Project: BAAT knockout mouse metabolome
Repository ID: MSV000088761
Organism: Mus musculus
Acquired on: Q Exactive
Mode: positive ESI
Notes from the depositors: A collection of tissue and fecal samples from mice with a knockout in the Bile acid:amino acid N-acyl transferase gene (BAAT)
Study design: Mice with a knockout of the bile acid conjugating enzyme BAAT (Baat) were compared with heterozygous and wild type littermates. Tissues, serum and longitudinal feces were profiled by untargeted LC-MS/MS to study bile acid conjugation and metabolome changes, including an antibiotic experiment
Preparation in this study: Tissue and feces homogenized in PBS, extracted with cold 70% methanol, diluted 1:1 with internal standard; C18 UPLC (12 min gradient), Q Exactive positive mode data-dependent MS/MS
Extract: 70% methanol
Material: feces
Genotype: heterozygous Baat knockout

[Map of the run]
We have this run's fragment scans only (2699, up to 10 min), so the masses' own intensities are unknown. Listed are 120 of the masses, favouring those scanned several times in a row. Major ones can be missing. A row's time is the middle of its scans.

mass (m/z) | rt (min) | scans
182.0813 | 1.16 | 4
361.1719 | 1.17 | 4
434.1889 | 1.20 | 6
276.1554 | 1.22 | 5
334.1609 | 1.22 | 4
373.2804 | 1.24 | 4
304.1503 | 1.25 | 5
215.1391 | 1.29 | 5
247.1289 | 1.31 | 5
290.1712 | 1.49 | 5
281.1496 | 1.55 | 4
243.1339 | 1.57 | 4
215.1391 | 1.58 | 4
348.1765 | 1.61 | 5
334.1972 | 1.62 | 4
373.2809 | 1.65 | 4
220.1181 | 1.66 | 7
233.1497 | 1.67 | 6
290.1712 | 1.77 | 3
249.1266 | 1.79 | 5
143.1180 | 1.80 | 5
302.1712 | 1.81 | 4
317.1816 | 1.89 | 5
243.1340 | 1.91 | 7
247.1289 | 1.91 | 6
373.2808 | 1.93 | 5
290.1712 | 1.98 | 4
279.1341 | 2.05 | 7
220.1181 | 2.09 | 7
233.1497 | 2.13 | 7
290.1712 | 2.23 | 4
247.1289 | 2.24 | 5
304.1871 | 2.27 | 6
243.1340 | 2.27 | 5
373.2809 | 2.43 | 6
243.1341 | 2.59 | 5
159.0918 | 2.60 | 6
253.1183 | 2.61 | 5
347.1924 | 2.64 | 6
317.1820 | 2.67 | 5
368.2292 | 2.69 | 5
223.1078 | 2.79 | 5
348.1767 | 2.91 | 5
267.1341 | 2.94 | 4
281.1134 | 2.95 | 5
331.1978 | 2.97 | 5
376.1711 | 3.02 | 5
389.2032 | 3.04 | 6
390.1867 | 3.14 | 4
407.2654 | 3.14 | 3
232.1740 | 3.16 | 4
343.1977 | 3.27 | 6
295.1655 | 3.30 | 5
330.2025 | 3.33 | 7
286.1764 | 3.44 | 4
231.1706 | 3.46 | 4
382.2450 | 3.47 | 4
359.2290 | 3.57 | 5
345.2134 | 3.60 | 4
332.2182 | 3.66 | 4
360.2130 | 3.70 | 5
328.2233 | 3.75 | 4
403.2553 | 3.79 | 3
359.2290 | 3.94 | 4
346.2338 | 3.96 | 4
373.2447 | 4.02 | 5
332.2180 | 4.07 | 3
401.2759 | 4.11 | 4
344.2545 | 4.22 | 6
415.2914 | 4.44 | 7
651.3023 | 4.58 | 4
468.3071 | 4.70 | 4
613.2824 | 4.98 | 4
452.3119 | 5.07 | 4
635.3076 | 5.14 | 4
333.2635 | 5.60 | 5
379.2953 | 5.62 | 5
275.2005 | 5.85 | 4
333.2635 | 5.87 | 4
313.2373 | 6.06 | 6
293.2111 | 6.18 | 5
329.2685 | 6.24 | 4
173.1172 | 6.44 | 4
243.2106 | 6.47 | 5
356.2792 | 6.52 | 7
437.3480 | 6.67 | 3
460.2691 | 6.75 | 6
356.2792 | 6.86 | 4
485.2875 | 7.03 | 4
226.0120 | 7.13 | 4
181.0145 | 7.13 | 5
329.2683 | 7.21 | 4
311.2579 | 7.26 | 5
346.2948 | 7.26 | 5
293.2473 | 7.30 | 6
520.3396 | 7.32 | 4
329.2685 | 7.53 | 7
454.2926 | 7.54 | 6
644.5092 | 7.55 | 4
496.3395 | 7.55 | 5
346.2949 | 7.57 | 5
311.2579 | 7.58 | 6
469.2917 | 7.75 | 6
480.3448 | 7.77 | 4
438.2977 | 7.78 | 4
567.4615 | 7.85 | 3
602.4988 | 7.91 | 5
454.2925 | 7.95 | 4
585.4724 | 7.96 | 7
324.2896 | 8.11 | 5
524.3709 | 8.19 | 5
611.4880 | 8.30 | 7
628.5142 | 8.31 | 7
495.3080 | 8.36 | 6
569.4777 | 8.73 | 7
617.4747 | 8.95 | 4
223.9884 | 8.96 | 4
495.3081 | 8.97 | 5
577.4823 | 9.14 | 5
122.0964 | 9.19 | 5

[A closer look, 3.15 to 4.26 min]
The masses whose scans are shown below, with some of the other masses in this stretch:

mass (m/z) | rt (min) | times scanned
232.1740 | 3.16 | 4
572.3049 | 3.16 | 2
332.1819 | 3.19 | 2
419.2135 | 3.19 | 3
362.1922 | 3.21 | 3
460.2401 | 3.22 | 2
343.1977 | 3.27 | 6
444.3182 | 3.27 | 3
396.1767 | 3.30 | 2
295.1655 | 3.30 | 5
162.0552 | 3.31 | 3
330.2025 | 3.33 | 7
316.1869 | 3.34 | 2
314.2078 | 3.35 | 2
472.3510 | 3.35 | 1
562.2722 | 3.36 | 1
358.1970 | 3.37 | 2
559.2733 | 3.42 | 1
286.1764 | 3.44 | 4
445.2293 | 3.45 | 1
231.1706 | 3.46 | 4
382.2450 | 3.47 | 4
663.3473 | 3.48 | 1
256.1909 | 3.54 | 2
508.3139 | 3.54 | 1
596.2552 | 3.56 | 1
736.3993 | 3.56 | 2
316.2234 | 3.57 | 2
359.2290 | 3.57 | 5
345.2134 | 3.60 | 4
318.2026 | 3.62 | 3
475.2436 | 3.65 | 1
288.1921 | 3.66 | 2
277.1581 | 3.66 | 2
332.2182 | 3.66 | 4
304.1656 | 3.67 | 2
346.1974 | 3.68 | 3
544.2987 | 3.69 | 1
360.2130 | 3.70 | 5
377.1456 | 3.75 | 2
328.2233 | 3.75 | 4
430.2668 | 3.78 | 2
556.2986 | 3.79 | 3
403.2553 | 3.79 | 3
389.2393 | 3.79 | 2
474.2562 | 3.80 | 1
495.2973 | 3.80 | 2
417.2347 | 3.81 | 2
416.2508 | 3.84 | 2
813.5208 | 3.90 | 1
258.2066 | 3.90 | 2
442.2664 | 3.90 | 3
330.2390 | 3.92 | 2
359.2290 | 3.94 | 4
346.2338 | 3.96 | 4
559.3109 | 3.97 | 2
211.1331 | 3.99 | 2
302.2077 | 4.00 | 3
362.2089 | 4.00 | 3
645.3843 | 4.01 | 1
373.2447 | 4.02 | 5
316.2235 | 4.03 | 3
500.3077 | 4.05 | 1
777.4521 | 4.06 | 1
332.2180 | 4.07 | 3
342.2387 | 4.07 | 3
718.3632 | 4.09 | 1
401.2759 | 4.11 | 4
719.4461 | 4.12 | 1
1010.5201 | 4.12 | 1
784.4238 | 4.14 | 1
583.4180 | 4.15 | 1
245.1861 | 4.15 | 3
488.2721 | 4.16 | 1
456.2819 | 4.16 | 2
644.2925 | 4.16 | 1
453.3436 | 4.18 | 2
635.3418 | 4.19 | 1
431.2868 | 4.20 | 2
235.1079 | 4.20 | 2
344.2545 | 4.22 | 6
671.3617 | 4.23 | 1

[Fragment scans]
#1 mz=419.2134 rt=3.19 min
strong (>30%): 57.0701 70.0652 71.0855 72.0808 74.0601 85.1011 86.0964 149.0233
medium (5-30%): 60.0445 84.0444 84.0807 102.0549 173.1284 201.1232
C17H31N4O8+; most likely C17H30N4O8 as [M+H]+. No structure assigned. Estimated probability 0.91.
Annotated peaks: 57.0701 = C4H9+; 60.0445 = C2H6NO+; 70.0652 = C4H8N+; 71.0855 = C5H11+; 72.0808 = C4H10N+; 74.0601 = C3H8NO+; 84.0444 = C4H6NO+; 84.0807 = C5H10N+; 85.1011 = C6H13+; 86.0964 = C5H12N+; 102.0549 = C4H8NO2+; 149.0233 = C8H5O3+; 173.1284 = C8H17N2O2+; 201.1232 = C9H17N2O3+

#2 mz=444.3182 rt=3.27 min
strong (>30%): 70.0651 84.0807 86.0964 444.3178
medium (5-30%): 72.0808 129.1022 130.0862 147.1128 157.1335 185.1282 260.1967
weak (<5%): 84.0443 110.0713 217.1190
C21H42N5O5+; most likely C21H41N5O5 as [M+H]+. No structure assigned. Estimated probability 0.98. Class: Polypeptides.
Annotated peaks: 70.0651 = C4H8N+; 72.0808 = C4H10N+; 84.0443 = C4H6NO+; 84.0807 = C5H10N+; 86.0964 = C5H12N+; 110.0713 = C5H8N3+; 129.1022 = C6H13N2O+; 130.0862 = C6H12NO2+; 147.1128 = C6H15N2O2+; 157.1335 = C8H17N2O+; 185.1282 = C9H17N2O2+; 217.1190 = C9H17N2O4+; 260.1967 = C12H26N3O3+; 444.3178 = C21H42N5O5+ (precursor)

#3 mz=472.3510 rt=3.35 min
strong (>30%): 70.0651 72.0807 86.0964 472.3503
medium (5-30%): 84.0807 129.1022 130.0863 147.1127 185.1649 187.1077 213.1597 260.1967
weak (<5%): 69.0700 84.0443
C23H46N5O5+; most likely C23H45N5O5 as [M+H]+. No structure assigned. Estimated probability 0.91. Class: Polypeptides.
Annotated peaks: 70.0651 = C4H8N+; 72.0807 = C4H10N+; 84.0807 = C5H10N+; 86.0964 = C5H12N+; 129.1022 = C6H13N2O+; 130.0863 = C6H12NO2+; 147.1127 = C6H15N2O2+; 185.1649 = C10H21N2O+; 187.1077 = C8H15N2O3+; 213.1597 = C11H21N2O2+; 260.1967 = C12H26N3O3+; 472.3503 = C23H46N5O5+ (precursor)

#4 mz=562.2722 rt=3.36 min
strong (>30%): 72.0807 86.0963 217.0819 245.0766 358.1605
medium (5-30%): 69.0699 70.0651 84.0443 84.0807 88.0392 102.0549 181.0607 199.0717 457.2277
C23H40N5O11+; most likely C23H39N5O11 as [M+H]+. No structure assigned. Estimated probability 0.99.
Annotated peaks: 69.0699 = C5H9+; 70.0651 = C4H8N+; 72.0807 = C4H10N+; 84.0443 = C4H6NO+; 84.0807 = C5H10N+; 86.0963 = C5H12N+; 88.0392 = C3H6NO2+; 102.0549 = C4H8NO2+; 181.0607 = C8H9N2O3+; 199.0717 = C8H11N2O4+; 217.0819 = C8H13N2O5+; 245.0766 = C9H13N2O6+; 358.1605 = C15H24N3O7+; 457.2277 = C20H33N4O8+

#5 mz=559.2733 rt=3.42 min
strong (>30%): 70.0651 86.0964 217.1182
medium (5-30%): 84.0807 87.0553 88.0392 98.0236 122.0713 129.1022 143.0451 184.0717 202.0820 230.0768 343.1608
C23H39N6O10+; most likely C23H38N6O10 as [M+H]+. No structure assigned. Estimated probability 0.98. Class: Polypeptides.
Annotated peaks: 70.0651 = C4H8N+; 84.0807 = C5H10N+; 86.0964 = C5H12N+; 87.0553 = C3H7N2O+; 88.0392 = C3H6NO2+; 98.0236 = C4H4NO2+; 122.0713 = C6H8N3+; 129.1022 = C6H13N2O+; 143.0451 = C5H7N2O3+; 184.0717 = C7H10N3O3+; 202.0820 = C7H12N3O4+; 217.1182 = C9H17N2O4+; 230.0768 = C8H12N3O5+

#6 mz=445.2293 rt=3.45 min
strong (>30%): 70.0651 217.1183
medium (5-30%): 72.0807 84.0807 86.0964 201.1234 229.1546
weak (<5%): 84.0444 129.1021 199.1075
C19H33N4O8+; most likely C19H32N4O8 as [M+H]+. No structure assigned. Estimated probability 0.99. Class: Polypeptides.
Annotated peaks: 70.0651 = C4H8N+; 72.0807 = C4H10N+; 84.0807 = C5H10N+; 86.0964 = C5H12N+; 201.1234 = C9H17N2O3+; 217.1183 = C9H17N2O4+; 229.1546 = C11H21N2O3+

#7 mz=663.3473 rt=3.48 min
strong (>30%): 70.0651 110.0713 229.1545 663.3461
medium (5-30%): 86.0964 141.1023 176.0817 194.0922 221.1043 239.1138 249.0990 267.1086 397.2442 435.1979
Small ions: 141.1023 C7H13N2O+, 110.0713 C5H8N3+, 86.0964 C5H12N+, 70.0651 C4H8N+.

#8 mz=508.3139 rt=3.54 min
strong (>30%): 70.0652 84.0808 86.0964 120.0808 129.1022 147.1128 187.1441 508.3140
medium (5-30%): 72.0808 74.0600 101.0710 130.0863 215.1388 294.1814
C25H42N5O6+; most likely C25H41N5O6 as [M+H]+. No structure assigned. A better scan would help confirm this. Estimated probability 0.76.
Annotated peaks: 70.0652 = C4H8N+; 72.0808 = C4H10N+; 74.0600 = C3H8NO+; 84.0808 = C5H10N+; 86.0964 = C5H12N+; 101.0710 = C4H9N2O+; 120.0808 = C8H10N+; 129.1022 = C6H13N2O+; 130.0863 = C6H12NO2+; 147.1128 = C6H15N2O2+; 187.1441 = C9H19N2O2+; 215.1388 = C10H19N2O3+; 294.1814 = C15H24N3O3+; 508.3140 = C25H42N5O6+ (precursor)

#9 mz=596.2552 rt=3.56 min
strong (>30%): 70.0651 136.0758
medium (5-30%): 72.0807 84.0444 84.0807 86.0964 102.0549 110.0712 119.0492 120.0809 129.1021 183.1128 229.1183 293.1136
C26H38N5O11+; most likely C26H37N5O11 as [M+H]+. No structure assigned. Estimated probability 0.98. Class: Polypeptides.
Annotated peaks: 70.0651 = C4H8N+; 72.0807 = C4H10N+; 84.0444 = C4H6NO+; 84.0807 = C5H10N+; 86.0964 = C5H12N+; 102.0549 = C4H8NO2+; 110.0712 = C5H8N3+; 119.0492 = C8H7O+; 120.0809 = C8H10N+; 129.1021 = C6H13N2O+; 136.0758 = C8H10NO+; 183.1128 = C9H15N2O2+; 229.1183 = C10H17N2O4+; 293.1136 = C14H17N2O5+
Chance of each structure for C26H37N5O11 [M+H]+: 10% CC(C)C(NC(=O)C(CCC(=O)O)NC(=O)C(Cc1ccc(O)cc1)NC(=O)CNC(=O)C(N)CCC(=O)O)C(=O)O (in silico); 90% something else

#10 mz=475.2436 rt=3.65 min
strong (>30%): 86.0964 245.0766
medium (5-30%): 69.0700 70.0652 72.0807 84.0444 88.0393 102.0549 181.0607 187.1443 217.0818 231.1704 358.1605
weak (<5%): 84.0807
Candidate ion formulas, none certain: C25H35N2O7+ 0.61. Under C25H35N2O7+: fragments: 245.0766 C9H13N2O6+, 231.1704 C11H23N2O3+, 217.0818 C8H13N2O5+, 187.1443 C9H19N2O2+, 181.0607 C8H9N2O3+, 102.0549 C4H8NO2+, 88.0393 C3H6NO2+, 86.0964 C5H12N+, 84.0807 C5H10N+, 84.0444 C4H6NO+, 72.0807 C4H10N+, 70.0652 C4H8N+, 69.0700 C5H9+.

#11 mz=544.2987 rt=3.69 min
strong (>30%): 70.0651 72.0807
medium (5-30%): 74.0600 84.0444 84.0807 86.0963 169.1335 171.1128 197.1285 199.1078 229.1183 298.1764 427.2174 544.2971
C24H42N5O9+; most likely C24H41N5O9 as [M+H]+. No structure assigned. A better scan would help confirm this. Estimated probability 0.79.
Annotated peaks: 70.0651 = C4H8N+; 72.0807 = C4H10N+; 74.0600 = C3H8NO+; 84.0444 = C4H6NO+; 84.0807 = C5H10N+; 86.0963 = C5H12N+; 169.1335 = C9H17N2O+; 171.1128 = C8H15N2O2+; 197.1285 = C10H17N2O2+; 199.1078 = C9H15N2O3+; 229.1183 = C10H17N2O4+; 298.1764 = C14H24N3O4+; 427.2174 = C19H31N4O7+; 544.2971 = C24H42N5O9+ (precursor)

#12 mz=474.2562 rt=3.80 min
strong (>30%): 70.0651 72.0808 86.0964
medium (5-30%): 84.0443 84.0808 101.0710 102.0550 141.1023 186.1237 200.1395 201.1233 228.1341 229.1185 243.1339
C20H36N5O8+; most likely C20H35N5O8 as [M+H]+. No structure assigned. Estimated probability 0.90.
Annotated peaks: 70.0651 = C4H8N+; 72.0808 = C4H10N+; 84.0443 = C4H6NO+; 84.0808 = C5H10N+; 86.0964 = C5H12N+; 101.0710 = C4H9N2O+; 102.0550 = C4H8NO2+; 141.1023 = C7H13N2O+; 186.1237 = C8H16N3O2+; 200.1395 = C9H18N3O2+; 201.1233 = C9H17N2O3+; 228.1341 = C10H18N3O3+; 229.1185 = C10H17N2O4+; 243.1339 = C11H19N2O4+

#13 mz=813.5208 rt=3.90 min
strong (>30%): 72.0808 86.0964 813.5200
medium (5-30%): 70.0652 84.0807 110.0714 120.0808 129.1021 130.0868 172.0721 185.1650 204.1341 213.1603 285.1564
Small ions: 130.0868 C6H12NO2+, 129.1021 C6H13N2O+, 120.0808 C8H10N+, 110.0714 C5H8N3+, 86.0964 C5H12N+, 84.0807 C5H10N+, 72.0808 C4H10N+, 70.0652 C4H8N+.

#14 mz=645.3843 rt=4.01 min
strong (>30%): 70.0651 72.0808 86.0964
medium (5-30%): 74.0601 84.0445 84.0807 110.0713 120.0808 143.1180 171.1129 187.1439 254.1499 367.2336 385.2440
C29H53N6O10+; most likely C29H52N6O10 as [M+H]+. No structure assigned. Estimated probability 0.77.
Annotated peaks: 70.0651 = C4H8N+; 72.0808 = C4H10N+; 74.0601 = C3H8NO+; 84.0445 = C4H6NO+; 84.0807 = C5H10N+; 86.0964 = C5H12N+; 110.0713 = C5H8N3+; 120.0808 = C8H10N+; 143.1180 = C7H15N2O+; 171.1129 = C8H15N2O2+; 187.1439 = C9H19N2O2+; 254.1499 = C12H20N3O3+

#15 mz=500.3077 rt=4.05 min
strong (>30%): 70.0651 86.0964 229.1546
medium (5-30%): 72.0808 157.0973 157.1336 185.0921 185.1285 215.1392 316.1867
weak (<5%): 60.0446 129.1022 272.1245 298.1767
C23H42N5O7+; most likely C23H41N5O7 as [M+H]+. No structure assigned. Estimated probability 0.97. Class: Polypeptides.
Annotated peaks: 70.0651 = C4H8N+; 72.0808 = C4H10N+; 86.0964 = C5H12N+; 129.1022 = C6H13N2O+; 157.0973 = C7H13N2O2+; 157.1336 = C8H17N2O+; 185.0921 = C8H13N2O3+; 185.1285 = C9H17N2O2+; 215.1392 = C10H19N2O3+; 229.1546 = C11H21N2O3+; 316.1867 = C14H26N3O5+

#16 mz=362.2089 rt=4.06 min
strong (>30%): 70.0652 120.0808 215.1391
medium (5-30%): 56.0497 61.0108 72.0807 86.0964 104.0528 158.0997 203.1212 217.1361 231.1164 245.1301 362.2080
C19H28N3O4+; most likely C19H27N3O4 as [M+H]+. No structure assigned. Estimated probability 0.77.
Annotated peaks: 56.0497 = C3H6N+; 70.0652 = C4H8N+; 72.0807 = C4H10N+; 86.0964 = C5H12N+; 120.0808 = C8H10N+; 215.1391 = C10H19N2O3+; 231.1164 = C18H15+; 362.2080 = C19H28N3O4+ (precursor)
Chance of each structure for C19H27N3O4 [M+H]+: 9% Pro-Phe-Val, CC(C)C(NC(=O)C(Cc1ccccc1)NC(=O)C1CCCN1)C(=O)O; 3% Phe-Pro-Val, CC(C)C(NC(=O)C1CCCN1C(=O)C(N)Cc1ccccc1)C(=O)O; 88% something else

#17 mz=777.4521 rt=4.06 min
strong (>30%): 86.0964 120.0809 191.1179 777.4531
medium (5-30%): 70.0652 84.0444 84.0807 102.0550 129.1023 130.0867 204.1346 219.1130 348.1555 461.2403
Small ions: 130.0867 C6H12NO2+, 129.1023 C6H13N2O+, 120.0809 C8H10N+, 102.0550 C4H8NO2+, 86.0964 C5H12N+, 84.0807 C5H10N+, 84.0444 C4H6NO+, 70.0652 C4H8N+.

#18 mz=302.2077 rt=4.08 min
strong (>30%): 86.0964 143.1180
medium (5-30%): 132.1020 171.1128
C14H28N3O4+; most likely C14H27N3O4 as [M+H]+. No structure assigned. Estimated probability 0.99.
Annotated peaks: 86.0964 = C5H12N+; 132.1020 = C6H14NO2+; 143.1180 = C7H15N2O+; 171.1128 = C8H15N2O2+
Chance of each structure for C14H27N3O4 [M+H]+: 17% Gly-Ile-Ile, CCC(C)C(NC(=O)C(NC(=O)CN)C(C)CC)C(=O)O; 5% Gly-Leu-Ile, CCC(C)C(NC(=O)C(CC(C)C)NC(=O)CN)C(=O)O; 4% Gly-Ile-Leu, CCC(C)C(NC(=O)CN)C(=O)NC(CC(C)C)C(=O)O; 74% something else

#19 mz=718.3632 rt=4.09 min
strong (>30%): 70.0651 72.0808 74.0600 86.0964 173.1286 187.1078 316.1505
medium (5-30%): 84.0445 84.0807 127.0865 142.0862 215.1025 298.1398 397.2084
Small ions: 173.1286 C8H17N2O2+, 142.0862 C7H12NO2+, 127.0865 C6H11N2O+, 86.0964 C5H12N+, 84.0807 C5H10N+, 84.0445 C4H6NO+, 74.0600 C3H8NO+, 72.0808 C4H10N+, 70.0651 C4H8N+.

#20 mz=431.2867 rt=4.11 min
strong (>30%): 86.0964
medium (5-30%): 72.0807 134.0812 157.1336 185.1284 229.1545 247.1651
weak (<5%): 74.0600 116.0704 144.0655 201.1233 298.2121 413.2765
C20H39N4O6+; most likely C20H38N4O6 as [M+H]+. No structure assigned. Estimated probability 0.98. Class: Polypeptides.
Annotated peaks: 72.0807 = C4H10N+; 74.0600 = C3H8NO+; 86.0964 = C5H12N+; 116.0704 = C5H10NO2+; 134.0812 = C5H12NO3+; 157.1336 = C8H17N2O+; 185.1284 = C9H17N2O2+; 229.1545 = C11H21N2O3+; 247.1651 = C11H23N2O4+; 298.2121 = C15H28N3O3+

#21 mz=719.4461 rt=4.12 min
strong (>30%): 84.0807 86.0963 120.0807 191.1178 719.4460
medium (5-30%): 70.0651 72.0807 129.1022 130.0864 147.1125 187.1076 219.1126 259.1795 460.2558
C35H59N8O8+; most likely C35H58N8O8 as [M+H]+. No structure assigned. Estimated probability 0.82. Class: Polypeptides.
Annotated peaks: 70.0651 = C4H8N+; 72.0807 = C4H10N+; 84.0807 = C5H10N+; 86.0963 = C5H12N+; 120.0807 = C8H10N+; 129.1022 = C6H13N2O+; 130.0864 = C6H12NO2+; 147.1125 = C6H15N2O2+; 187.1076 = C8H15N2O3+; 191.1178 = C11H15N2O+; 219.1126 = C12H15N2O2+; 460.2558 = C23H34N5O5+; 719.4460 = C35H59N8O8+ (precursor)

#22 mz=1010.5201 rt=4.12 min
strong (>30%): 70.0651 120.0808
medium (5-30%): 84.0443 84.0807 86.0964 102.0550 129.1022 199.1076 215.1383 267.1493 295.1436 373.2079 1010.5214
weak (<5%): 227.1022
Composition C49H72N9O14+; not identified further. Estimated probability 0.92. Class: Carboxylic acids and derivatives.
Annotated peaks: 70.0651 = C4H8N+; 84.0443 = C4H6NO+; 84.0807 = C5H10N+; 86.0964 = C5H12N+; 102.0550 = C4H8NO2+; 120.0808 = C8H10N+; 129.1022 = C6H13N2O+; 199.1076 = C9H15N2O3+; 215.1383 = C10H19N2O3+; 267.1493 = C17H19N2O+; 295.1436 = C18H19N2O2+; 1010.5214 = C49H72N9O14+ (precursor)

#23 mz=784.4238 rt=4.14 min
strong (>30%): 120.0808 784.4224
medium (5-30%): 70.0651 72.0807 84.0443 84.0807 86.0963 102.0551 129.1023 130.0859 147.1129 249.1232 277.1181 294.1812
Composition C39H58N7O10+; not identified further. Estimated probability 0.96. Class: Carboxylic acids and derivatives.
Annotated peaks: 70.0651 = C4H8N+; 72.0807 = C4H10N+; 84.0443 = C4H6NO+; 84.0807 = C5H10N+; 86.0963 = C5H12N+; 102.0551 = C4H8NO2+; 120.0808 = C8H10N+; 129.1023 = C6H13N2O+; 130.0859 = C6H12NO2+; 147.1129 = C6H15N2O2+; 249.1232 = C13H17N2O3+; 277.1181 = C14H17N2O4+; 294.1812 = C15H24N3O3+; 784.4224 = C39H58N7O10+ (precursor)

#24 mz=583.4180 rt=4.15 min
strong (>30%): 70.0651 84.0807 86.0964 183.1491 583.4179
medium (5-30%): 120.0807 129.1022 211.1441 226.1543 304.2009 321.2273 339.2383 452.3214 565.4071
C29H55N6O6+; most likely C29H54N6O6 as [M+H]+. No structure assigned. Estimated probability 0.96.
Annotated peaks: 70.0651 = C4H8N+; 84.0807 = C5H10N+; 86.0964 = C5H12N+; 120.0807 = C8H10N+; 129.1022 = C6H13N2O+; 183.1491 = C10H19N2O+; 211.1441 = C11H19N2O2+; 226.1543 = C11H20N3O2+; 339.2383 = C17H31N4O3+; 452.3214 = C23H42N5O4+; 565.4071 = C29H53N6O5+; 583.4179 = C29H55N6O6+ (precursor)

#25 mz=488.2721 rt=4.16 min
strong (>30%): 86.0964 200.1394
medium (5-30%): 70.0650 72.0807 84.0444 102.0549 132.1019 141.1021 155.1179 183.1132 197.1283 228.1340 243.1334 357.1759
C21H38N5O8+; most likely C21H37N5O8 as [M+H]+. No structure assigned. Estimated probability 0.72.
Annotated peaks: 70.0650 = C4H8N+; 72.0807 = C4H10N+; 84.0444 = C4H6NO+; 86.0964 = C5H12N+; 102.0549 = C4H8NO2+; 132.1019 = C6H14NO2+; 141.1021 = C7H13N2O+; 155.1179 = C8H15N2O+; 183.1132 = C9H15N2O2+; 197.1283 = C10H17N2O2+; 200.1394 = C9H18N3O2+; 228.1340 = C10H18N3O3+; 243.1334 = C11H19N2O4+; 357.1759 = C15H25N4O6+

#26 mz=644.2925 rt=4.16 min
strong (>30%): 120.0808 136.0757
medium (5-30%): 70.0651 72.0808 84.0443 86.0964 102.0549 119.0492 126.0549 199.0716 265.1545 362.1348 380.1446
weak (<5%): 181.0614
C31H42N5O10+; most likely C31H41N5O10 as [M+H]+. No structure assigned. Estimated probability 0.99. Class: Polypeptides.
Annotated peaks: 70.0651 = C4H8N+; 72.0808 = C4H10N+; 84.0443 = C4H6NO+; 86.0964 = C5H12N+; 102.0549 = C4H8NO2+; 119.0492 = C8H7O+; 120.0808 = C8H10N+; 126.0549 = C6H8NO2+; 136.0757 = C8H10NO+; 181.0614 = C8H9N2O3+; 199.0716 = C8H11N2O4+; 265.1545 = C14H21N2O3+; 362.1348 = C17H20N3O6+; 380.1446 = C17H22N3O7+
Chance of each structure for C31H41N5O10 [M+H]+: 21% CC(C)C(NC(=O)C(Cc1ccccc1)NC(=O)C(Cc1ccc(O)cc1)NC(=O)C(CO)NC(=O)C(N)CCC(=O)O)C(=O)O (in silico); 79% something else

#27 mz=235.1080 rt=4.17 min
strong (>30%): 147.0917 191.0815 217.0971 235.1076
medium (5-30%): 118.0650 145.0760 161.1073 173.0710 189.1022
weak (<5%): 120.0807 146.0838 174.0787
Tentatively 4-(2-hydroxyethyl)-6,7-dimethyl-1H-quinoxaline-2,3-dione, Cc1cc2[nH]c(=O)c(=O)n(CCO)c2cc1C (C12H14N2O3, [M+H]+). Estimated probability 0.59. Class: Diazanaphthalenes.
Annotated peaks: 118.0650 = C8H8N+; 120.0807 = C8H10N+; 145.0760 = C9H9N2+; 147.0917 = C9H11N2+; 161.1073 = C10H13N2+; 173.0710 = C10H9N2O+; 189.1022 = C11H13N2O+; 191.0815 = C10H11N2O2+; 217.0971 = C12H13N2O2+; 235.1076 = C12H15N2O3+ (precursor)
Chance of each structure for C12H14N2O3 [M+H]+: 59% 4-(2-hydroxyethyl)-6,7-dimethyl-1H-quinoxaline-2,3-dione, Cc1cc2[nH]c(=O)c(=O)n(CCO)c2cc1C; 41% something else

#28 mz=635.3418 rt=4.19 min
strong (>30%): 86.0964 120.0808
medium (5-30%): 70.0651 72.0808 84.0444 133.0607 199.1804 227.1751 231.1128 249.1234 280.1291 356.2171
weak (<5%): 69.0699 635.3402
C30H47N6O9+; most likely C30H46N6O9 as [M+H]+. No structure assigned. A better scan would help confirm this. Estimated probability 0.77.
Annotated peaks: 69.0699 = C5H9+; 70.0651 = C4H8N+; 72.0808 = C4H10N+; 84.0444 = C4H6NO+; 86.0964 = C5H12N+; 120.0808 = C8H10N+; 133.0607 = C4H9N2O3+; 199.1804 = C11H23N2O+; 227.1751 = C12H23N2O2+; 231.1128 = C13H15N2O2+; 249.1234 = C13H17N2O3+; 280.1291 = C13H18N3O4+; 356.2171 = C17H30N3O5+; 635.3402 = C30H47N6O9+ (precursor)

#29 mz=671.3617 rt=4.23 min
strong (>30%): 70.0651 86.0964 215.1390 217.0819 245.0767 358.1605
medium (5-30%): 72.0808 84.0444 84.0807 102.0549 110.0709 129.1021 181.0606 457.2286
C30H51N6O11+; most likely C30H50N6O11 as [M+H]+. No structure assigned. Estimated probability 0.92. Class: Polypeptides.
Annotated peaks: 70.0651 = C4H8N+; 72.0808 = C4H10N+; 84.0444 = C4H6NO+; 84.0807 = C5H10N+; 86.0964 = C5H12N+; 102.0549 = C4H8NO2+; 110.0709 = C5H8N3+; 129.1021 = C6H13N2O+; 181.0606 = C8H9N2O3+; 215.1390 = C10H19N2O3+; 217.0819 = C8H13N2O5+; 245.0767 = C9H13N2O6+; 358.1605 = C15H24N3O7+; 457.2286 = C20H33N4O8+
Chance of each structure for C30H50N6O11 [M+H]+: 13% CCC(C)C(NC(=O)C(CCC(=O)O)NC(=O)C(N)CC(=O)O)C(=O)NC(C(=O)N1CCCC1C(=O)NC(C(=O)O)C(C)C)C(C)C (in silico); 87% something else

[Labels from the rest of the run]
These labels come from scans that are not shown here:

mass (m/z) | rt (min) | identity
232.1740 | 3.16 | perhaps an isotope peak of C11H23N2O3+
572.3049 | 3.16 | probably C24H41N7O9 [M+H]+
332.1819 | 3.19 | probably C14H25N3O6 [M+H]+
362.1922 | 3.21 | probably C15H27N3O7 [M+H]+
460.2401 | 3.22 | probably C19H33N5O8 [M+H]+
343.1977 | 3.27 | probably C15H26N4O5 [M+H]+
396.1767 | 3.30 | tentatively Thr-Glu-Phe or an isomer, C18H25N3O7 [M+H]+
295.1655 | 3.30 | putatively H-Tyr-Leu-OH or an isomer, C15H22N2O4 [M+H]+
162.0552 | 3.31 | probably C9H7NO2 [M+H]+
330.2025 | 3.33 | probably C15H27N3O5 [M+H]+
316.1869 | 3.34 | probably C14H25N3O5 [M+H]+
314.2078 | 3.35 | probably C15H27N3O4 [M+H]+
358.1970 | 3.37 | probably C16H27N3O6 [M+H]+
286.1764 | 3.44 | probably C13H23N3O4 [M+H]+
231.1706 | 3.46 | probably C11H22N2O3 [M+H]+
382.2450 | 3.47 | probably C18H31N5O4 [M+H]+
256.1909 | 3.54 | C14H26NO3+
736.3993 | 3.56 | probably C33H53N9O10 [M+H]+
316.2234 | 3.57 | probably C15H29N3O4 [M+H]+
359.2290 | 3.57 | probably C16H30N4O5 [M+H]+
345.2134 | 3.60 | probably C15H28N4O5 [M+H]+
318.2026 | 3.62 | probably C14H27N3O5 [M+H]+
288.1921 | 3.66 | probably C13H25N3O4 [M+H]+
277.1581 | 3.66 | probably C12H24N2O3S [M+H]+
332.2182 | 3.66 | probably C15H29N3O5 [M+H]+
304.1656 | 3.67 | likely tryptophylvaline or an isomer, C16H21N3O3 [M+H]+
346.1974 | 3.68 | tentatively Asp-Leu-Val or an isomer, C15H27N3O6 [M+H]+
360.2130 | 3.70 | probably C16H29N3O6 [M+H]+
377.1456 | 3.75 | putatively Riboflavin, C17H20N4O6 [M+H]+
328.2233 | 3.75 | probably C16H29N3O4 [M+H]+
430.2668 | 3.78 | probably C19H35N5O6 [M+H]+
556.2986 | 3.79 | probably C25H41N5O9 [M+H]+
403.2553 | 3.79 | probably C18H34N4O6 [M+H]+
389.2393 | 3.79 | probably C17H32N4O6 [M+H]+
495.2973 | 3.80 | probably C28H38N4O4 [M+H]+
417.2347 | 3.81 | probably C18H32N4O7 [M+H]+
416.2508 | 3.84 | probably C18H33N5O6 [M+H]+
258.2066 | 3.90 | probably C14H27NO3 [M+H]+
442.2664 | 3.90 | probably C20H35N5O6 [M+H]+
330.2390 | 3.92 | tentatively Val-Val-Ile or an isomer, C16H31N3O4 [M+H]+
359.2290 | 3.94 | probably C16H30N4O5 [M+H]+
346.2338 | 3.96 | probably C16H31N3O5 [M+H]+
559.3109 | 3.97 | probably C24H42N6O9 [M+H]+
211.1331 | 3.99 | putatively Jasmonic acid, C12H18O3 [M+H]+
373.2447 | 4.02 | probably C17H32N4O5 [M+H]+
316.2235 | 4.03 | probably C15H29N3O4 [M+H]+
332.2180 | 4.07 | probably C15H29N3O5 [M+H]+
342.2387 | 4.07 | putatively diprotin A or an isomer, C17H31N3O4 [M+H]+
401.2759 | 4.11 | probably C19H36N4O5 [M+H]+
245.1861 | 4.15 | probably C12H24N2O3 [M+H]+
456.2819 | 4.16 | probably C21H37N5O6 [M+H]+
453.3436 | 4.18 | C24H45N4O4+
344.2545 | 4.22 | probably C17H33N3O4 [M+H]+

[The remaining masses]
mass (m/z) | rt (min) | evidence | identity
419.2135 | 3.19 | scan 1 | probably C17H30N4O8 [M+H]+
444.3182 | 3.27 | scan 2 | probably C21H41N5O5 [M+H]+
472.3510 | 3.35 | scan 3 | probably C23H45N5O5 [M+H]+
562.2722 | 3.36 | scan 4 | probably C23H39N5O11 [M+H]+
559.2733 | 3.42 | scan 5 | probably C23H38N6O10 [M+H]+
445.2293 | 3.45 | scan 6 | probably C19H32N4O8 [M+H]+
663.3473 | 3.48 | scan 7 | unlabelled
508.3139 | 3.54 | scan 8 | probably C25H41N5O6 [M+H]+
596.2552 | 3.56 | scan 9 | probably C26H37N5O11 [M+H]+
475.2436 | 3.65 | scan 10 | unlabelled
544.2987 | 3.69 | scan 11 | probably C24H41N5O9 [M+H]+
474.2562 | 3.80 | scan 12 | probably C20H35N5O8 [M+H]+
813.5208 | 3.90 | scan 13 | unlabelled
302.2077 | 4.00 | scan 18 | probably C14H27N3O4 [M+H]+
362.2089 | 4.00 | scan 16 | probably C19H27N3O4 [M+H]+
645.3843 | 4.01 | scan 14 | probably C29H52N6O10 [M+H]+
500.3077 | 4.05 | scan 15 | probably C23H41N5O7 [M+H]+
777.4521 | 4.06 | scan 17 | unlabelled
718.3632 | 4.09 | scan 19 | unlabelled
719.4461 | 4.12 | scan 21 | probably C35H58N8O8 [M+H]+
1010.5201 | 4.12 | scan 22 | C49H72N9O14+
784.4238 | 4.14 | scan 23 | C39H58N7O10+
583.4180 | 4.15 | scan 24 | probably C29H54N6O6 [M+H]+
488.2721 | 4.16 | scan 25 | probably C21H37N5O8 [M+H]+
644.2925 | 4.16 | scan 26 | probably C31H41N5O10 [M+H]+
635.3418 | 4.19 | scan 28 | probably C30H46N6O9 [M+H]+
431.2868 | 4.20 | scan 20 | probably C20H38N4O6 [M+H]+
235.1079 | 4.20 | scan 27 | tentatively 4-(2-hydroxyethyl)-6,7-dimethyl-1H-quinoxaline-2,3-dione, C12H14N2O3 [M+H]+
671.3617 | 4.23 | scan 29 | probably C30H50N6O11 [M+H]+